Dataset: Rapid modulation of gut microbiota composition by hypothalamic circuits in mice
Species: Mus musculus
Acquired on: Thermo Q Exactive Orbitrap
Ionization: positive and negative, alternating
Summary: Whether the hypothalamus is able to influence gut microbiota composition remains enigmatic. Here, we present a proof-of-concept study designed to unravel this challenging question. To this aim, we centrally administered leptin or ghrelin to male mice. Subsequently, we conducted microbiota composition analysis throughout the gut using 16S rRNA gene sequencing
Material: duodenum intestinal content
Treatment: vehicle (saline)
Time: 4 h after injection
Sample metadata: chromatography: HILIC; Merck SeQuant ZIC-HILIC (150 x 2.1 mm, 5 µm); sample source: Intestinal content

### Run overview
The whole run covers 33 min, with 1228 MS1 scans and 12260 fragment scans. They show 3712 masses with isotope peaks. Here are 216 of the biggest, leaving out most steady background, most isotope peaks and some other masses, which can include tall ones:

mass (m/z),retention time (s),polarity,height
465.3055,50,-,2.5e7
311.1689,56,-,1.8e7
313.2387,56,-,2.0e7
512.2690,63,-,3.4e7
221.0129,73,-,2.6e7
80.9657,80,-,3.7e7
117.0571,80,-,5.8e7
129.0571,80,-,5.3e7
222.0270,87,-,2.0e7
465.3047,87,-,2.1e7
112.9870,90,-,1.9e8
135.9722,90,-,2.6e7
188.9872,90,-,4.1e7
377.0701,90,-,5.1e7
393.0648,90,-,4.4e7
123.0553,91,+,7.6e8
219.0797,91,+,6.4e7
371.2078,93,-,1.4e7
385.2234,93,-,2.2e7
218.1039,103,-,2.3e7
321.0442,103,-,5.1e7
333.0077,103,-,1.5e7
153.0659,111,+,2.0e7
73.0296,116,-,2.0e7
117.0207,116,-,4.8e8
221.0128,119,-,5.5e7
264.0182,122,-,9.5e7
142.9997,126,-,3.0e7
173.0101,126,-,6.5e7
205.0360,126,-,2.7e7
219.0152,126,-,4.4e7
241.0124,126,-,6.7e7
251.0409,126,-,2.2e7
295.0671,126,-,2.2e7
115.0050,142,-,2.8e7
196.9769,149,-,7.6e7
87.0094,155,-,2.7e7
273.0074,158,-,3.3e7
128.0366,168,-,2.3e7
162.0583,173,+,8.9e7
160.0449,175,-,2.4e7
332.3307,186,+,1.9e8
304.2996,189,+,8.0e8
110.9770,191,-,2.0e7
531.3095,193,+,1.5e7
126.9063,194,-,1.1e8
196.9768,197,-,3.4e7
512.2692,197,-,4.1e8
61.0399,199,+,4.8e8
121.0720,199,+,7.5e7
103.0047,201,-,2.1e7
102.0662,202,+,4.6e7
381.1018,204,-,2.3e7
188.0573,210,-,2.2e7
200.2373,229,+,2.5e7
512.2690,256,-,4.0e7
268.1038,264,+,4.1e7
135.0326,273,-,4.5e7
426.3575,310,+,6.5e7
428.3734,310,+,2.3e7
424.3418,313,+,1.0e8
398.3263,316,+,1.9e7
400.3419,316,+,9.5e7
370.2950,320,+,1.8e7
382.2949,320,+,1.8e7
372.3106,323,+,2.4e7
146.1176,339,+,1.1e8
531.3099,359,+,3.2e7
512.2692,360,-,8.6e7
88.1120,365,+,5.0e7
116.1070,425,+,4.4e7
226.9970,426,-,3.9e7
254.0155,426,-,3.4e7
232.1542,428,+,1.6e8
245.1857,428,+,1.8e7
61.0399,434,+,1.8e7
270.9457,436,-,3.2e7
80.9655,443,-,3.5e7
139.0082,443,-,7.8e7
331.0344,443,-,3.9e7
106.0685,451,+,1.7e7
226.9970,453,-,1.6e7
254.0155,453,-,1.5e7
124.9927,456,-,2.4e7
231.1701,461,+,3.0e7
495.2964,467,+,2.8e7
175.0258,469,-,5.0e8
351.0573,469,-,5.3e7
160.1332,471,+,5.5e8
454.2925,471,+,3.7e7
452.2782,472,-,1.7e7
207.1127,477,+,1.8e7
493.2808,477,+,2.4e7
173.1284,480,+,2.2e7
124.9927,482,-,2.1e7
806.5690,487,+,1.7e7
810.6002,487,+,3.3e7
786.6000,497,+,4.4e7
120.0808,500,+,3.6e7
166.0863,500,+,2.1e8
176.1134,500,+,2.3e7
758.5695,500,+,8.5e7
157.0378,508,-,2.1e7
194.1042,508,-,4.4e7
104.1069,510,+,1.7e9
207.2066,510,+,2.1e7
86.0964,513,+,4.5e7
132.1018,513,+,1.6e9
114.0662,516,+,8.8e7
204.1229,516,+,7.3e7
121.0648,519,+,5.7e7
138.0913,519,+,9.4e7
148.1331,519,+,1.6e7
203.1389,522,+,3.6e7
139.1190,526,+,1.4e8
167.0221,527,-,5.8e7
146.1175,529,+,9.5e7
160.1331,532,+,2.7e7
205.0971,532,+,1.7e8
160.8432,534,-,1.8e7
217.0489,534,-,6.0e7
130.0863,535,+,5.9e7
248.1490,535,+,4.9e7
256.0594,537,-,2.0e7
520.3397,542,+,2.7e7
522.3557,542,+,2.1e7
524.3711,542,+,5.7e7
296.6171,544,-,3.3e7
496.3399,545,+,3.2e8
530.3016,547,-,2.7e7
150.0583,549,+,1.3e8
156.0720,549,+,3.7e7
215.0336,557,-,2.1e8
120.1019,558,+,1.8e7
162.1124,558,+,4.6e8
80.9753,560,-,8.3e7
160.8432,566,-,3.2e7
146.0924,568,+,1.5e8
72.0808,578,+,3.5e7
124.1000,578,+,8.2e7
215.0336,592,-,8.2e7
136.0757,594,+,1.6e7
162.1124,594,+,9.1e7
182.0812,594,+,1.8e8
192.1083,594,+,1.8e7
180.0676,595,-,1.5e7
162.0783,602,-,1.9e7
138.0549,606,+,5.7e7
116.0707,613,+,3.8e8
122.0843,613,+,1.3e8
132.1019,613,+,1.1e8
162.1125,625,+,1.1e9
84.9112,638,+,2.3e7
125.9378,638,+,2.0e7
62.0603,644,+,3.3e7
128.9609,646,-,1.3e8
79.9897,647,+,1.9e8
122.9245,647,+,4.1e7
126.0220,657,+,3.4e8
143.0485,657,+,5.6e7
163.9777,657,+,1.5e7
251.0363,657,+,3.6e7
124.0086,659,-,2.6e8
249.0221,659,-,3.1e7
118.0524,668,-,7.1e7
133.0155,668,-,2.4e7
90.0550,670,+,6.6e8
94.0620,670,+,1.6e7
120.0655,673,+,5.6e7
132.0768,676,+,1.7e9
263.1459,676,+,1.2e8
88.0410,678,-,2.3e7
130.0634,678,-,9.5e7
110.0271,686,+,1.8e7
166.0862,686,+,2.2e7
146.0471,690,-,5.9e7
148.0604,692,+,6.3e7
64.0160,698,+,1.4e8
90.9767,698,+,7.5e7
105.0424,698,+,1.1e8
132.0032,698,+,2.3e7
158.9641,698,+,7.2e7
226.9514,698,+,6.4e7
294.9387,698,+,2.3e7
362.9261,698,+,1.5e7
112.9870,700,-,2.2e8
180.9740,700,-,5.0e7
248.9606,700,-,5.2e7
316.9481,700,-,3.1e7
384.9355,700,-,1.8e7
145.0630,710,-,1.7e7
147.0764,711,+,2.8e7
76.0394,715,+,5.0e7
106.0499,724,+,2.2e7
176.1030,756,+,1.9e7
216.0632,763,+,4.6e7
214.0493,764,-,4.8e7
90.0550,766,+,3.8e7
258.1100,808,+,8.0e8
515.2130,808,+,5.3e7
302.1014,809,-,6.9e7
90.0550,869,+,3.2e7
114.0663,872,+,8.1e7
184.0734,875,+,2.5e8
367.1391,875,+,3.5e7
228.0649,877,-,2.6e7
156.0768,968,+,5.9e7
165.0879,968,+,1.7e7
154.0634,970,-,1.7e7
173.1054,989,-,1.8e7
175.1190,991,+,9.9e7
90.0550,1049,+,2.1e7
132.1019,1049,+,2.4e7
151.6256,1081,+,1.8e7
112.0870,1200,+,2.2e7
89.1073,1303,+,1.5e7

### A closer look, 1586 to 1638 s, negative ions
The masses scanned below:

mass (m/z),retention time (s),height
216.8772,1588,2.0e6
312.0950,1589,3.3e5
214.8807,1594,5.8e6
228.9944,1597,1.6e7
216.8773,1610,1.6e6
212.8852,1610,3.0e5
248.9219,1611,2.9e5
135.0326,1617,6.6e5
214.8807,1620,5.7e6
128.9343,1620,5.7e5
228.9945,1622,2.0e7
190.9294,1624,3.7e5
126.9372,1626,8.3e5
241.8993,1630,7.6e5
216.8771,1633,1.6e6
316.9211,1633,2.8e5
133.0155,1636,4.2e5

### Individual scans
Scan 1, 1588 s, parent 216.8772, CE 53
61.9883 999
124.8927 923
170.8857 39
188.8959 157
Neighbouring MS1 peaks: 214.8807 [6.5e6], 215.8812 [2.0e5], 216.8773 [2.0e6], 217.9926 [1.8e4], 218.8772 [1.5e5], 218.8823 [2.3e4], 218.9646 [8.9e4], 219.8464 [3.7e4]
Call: Reads as inorganic or metal-containing ion. Confidence 0.80.

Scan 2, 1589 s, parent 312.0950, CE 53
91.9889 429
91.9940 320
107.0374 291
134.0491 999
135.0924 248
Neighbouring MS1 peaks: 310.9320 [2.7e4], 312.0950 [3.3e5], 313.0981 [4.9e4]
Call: Tentatively Adenosine, Nc1ncnc2c1ncn2C1OC(CO)C(O)C1O (C10H13N5O4, [M+HCOO]-). A better scan would help confirm this. Confidence 0.64.
Chance of each structure for C10H13N5O4 [M+HCOO]-:
0.64 Adenosine, Nc1ncnc2c1ncn2C1OC(CO)C(O)C1O
0.36 not listed
Fragment ions:
135.0924 C8H11N2-
134.0491 C7H6N2O-•

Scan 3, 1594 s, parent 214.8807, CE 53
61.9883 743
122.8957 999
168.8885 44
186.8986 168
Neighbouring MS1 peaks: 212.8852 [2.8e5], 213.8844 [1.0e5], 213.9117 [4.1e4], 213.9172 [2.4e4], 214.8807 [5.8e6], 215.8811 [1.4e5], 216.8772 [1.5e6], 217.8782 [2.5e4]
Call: Reads as inorganic or metal-containing ion. Confidence 0.80.

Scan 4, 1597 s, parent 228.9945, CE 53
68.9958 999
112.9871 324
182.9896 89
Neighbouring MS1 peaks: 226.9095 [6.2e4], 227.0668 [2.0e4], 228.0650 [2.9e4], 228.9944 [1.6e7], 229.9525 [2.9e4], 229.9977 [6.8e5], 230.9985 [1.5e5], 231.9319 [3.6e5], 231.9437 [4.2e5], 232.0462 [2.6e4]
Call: The ion is C4H3F6O4-. Confidence 0.99.
Fragment ions:
182.9896 C3HF6O2- loss of CH2O2
68.9958 CF3-

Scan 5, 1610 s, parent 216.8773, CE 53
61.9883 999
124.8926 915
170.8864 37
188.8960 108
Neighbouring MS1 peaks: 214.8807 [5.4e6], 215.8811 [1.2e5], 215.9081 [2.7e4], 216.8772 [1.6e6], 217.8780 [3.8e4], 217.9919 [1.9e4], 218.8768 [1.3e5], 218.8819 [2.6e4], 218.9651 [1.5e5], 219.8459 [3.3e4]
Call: Reads as inorganic or metal-containing ion. Confidence 0.80.

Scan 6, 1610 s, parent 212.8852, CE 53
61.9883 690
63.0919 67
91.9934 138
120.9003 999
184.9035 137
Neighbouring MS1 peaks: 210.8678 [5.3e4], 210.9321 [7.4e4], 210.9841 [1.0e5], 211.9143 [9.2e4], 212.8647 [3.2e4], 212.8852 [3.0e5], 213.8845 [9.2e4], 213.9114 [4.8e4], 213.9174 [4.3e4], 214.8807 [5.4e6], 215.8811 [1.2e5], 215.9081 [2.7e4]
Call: Reads as inorganic or metal-containing ion. A better scan would help confirm this. Confidence 0.78.

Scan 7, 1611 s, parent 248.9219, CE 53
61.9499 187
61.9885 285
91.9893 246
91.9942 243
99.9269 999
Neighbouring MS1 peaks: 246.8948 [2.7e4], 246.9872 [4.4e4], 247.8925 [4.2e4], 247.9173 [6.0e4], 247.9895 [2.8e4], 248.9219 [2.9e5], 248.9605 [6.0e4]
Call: Reads as inorganic or metal-containing ion. A better scan would help confirm this. Confidence 0.78.

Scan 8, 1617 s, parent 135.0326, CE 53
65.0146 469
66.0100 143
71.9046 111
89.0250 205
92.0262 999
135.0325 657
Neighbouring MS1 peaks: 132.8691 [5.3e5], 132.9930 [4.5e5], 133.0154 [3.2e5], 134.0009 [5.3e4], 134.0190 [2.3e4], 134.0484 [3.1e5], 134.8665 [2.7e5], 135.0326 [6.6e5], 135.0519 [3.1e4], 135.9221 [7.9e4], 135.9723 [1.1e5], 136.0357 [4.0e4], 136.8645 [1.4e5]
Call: Precursor loses HNCO to 92.0262.

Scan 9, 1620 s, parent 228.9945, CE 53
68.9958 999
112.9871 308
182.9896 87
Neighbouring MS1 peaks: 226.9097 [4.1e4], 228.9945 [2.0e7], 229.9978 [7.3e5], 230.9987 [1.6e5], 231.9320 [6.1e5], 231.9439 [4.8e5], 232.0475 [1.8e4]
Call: Ion formula probably C4H3F6O4-. Confidence 0.84.
Fragment ions:
182.9896 C3HF6O2- loss of CH2O2
68.9958 CF3-

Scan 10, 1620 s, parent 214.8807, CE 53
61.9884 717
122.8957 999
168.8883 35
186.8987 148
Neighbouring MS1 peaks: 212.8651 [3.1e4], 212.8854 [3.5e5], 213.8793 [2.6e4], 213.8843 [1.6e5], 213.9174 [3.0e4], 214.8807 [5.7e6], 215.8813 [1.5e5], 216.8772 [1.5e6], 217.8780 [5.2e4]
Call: Reads as inorganic or metal-containing ion. Confidence 0.80.

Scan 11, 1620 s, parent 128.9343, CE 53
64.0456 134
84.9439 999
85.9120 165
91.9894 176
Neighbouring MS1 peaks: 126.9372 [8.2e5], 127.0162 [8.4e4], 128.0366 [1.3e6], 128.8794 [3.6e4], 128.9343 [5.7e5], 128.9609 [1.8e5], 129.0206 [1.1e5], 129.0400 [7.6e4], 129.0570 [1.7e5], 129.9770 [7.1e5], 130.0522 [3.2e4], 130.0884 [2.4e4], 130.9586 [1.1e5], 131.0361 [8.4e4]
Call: Reads as inorganic or metal-containing ion. Confidence 0.65.

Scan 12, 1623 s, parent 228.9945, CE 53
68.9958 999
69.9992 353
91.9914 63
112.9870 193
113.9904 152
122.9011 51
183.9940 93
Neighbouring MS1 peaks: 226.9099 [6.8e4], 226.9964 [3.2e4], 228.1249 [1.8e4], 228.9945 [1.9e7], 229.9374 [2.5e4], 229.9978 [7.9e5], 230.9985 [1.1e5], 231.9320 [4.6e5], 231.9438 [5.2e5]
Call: The ion is C4H3F6O4-. A better scan would help confirm this. Confidence 0.96.
Fragment ions:
68.9958 CF3-

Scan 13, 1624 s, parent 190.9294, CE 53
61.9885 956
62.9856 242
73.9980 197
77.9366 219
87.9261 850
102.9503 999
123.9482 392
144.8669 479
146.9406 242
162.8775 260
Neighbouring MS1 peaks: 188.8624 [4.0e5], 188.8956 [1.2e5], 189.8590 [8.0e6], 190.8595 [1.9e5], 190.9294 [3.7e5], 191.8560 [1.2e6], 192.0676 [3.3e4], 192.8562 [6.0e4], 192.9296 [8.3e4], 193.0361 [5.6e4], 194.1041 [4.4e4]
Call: Reads as inorganic or metal-containing ion. Confidence 0.80.

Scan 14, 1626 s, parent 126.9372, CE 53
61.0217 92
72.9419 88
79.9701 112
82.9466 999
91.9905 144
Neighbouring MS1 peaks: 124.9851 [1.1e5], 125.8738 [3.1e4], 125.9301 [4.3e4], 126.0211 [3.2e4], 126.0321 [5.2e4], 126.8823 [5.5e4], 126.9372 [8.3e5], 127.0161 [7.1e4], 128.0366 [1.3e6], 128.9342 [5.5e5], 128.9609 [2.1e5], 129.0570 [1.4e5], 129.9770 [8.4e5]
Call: Reads as inorganic or metal-containing ion. Confidence 0.65.

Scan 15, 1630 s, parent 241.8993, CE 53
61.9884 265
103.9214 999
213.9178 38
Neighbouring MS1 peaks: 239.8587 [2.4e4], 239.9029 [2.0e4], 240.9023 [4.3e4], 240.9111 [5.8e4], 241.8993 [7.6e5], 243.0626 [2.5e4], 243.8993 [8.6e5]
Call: Reads as inorganic or metal-containing ion. Confidence 0.80.

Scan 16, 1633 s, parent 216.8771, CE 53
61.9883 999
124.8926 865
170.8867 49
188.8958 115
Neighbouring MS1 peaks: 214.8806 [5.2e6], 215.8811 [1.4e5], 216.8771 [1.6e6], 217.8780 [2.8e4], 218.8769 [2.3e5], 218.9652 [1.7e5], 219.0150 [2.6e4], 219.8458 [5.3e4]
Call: Reads as inorganic or metal-containing ion. Confidence 0.80.

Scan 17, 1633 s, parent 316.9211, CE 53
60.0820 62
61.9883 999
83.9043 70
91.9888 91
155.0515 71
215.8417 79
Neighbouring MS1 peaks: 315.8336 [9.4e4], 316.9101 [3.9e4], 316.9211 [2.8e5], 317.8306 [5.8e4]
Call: Ion formula probably C7H8ClO6P2S-. A better scan would help confirm this. Some main peaks are unassigned, so the spectrum may be mixed.

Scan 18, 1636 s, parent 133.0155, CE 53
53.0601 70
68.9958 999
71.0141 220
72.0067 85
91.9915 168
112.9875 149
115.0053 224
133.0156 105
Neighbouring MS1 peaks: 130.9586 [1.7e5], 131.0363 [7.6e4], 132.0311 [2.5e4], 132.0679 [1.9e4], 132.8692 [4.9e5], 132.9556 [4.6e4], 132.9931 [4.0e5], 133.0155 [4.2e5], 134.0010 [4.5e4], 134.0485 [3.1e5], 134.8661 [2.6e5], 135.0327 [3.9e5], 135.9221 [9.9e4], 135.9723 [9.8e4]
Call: Ion formula probably C5HN4O-. A better scan would help confirm this. Some main peaks are unassigned, so the spectrum may be mixed. The spectrum may be mixed.

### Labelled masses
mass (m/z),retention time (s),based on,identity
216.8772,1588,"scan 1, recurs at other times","probably an inorganic or metal-containing ion (perhaps background, or a peak's tail)"
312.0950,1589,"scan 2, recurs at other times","tentatively Adenosine, C10H13N5O4 [M+HCOO]- (perhaps background, or a peak's tail)"
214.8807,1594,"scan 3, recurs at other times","probably an inorganic or metal-containing ion (perhaps background, or a peak's tail)"
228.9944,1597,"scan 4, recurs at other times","C4H3F6O4- (perhaps background, or a peak's tail)"
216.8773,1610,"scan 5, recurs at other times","probably an inorganic or metal-containing ion (perhaps background, or a peak's tail)"
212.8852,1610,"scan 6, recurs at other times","probably an inorganic or metal-containing ion (perhaps background, or a peak's tail)"
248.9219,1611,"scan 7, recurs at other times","probably an inorganic or metal-containing ion (perhaps background, or a peak's tail)"
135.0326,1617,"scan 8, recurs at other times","unlabelled (perhaps background, or a peak's tail)"
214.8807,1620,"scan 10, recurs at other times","probably an inorganic or metal-containing ion (perhaps background, or a peak's tail)"
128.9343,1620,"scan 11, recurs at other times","probably an inorganic or metal-containing ion (perhaps background, or a peak's tail)"
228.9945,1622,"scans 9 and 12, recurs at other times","tentatively C4H3F6O4- (perhaps background, or a peak's tail)"
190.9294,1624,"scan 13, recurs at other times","probably an inorganic or metal-containing ion (perhaps background, or a peak's tail)"
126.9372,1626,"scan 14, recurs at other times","probably an inorganic or metal-containing ion (perhaps background, or a peak's tail)"
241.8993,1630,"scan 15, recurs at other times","probably an inorganic or metal-containing ion (perhaps background, or a peak's tail)"
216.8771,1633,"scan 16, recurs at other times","probably an inorganic or metal-containing ion (perhaps background, or a peak's tail)"
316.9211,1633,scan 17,tentatively C7H8ClO6P2S- (the spectrum may be mixed)
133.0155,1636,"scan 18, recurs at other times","tentatively C5HN4O- (the spectrum may be mixed) (perhaps background, or a peak's tail)"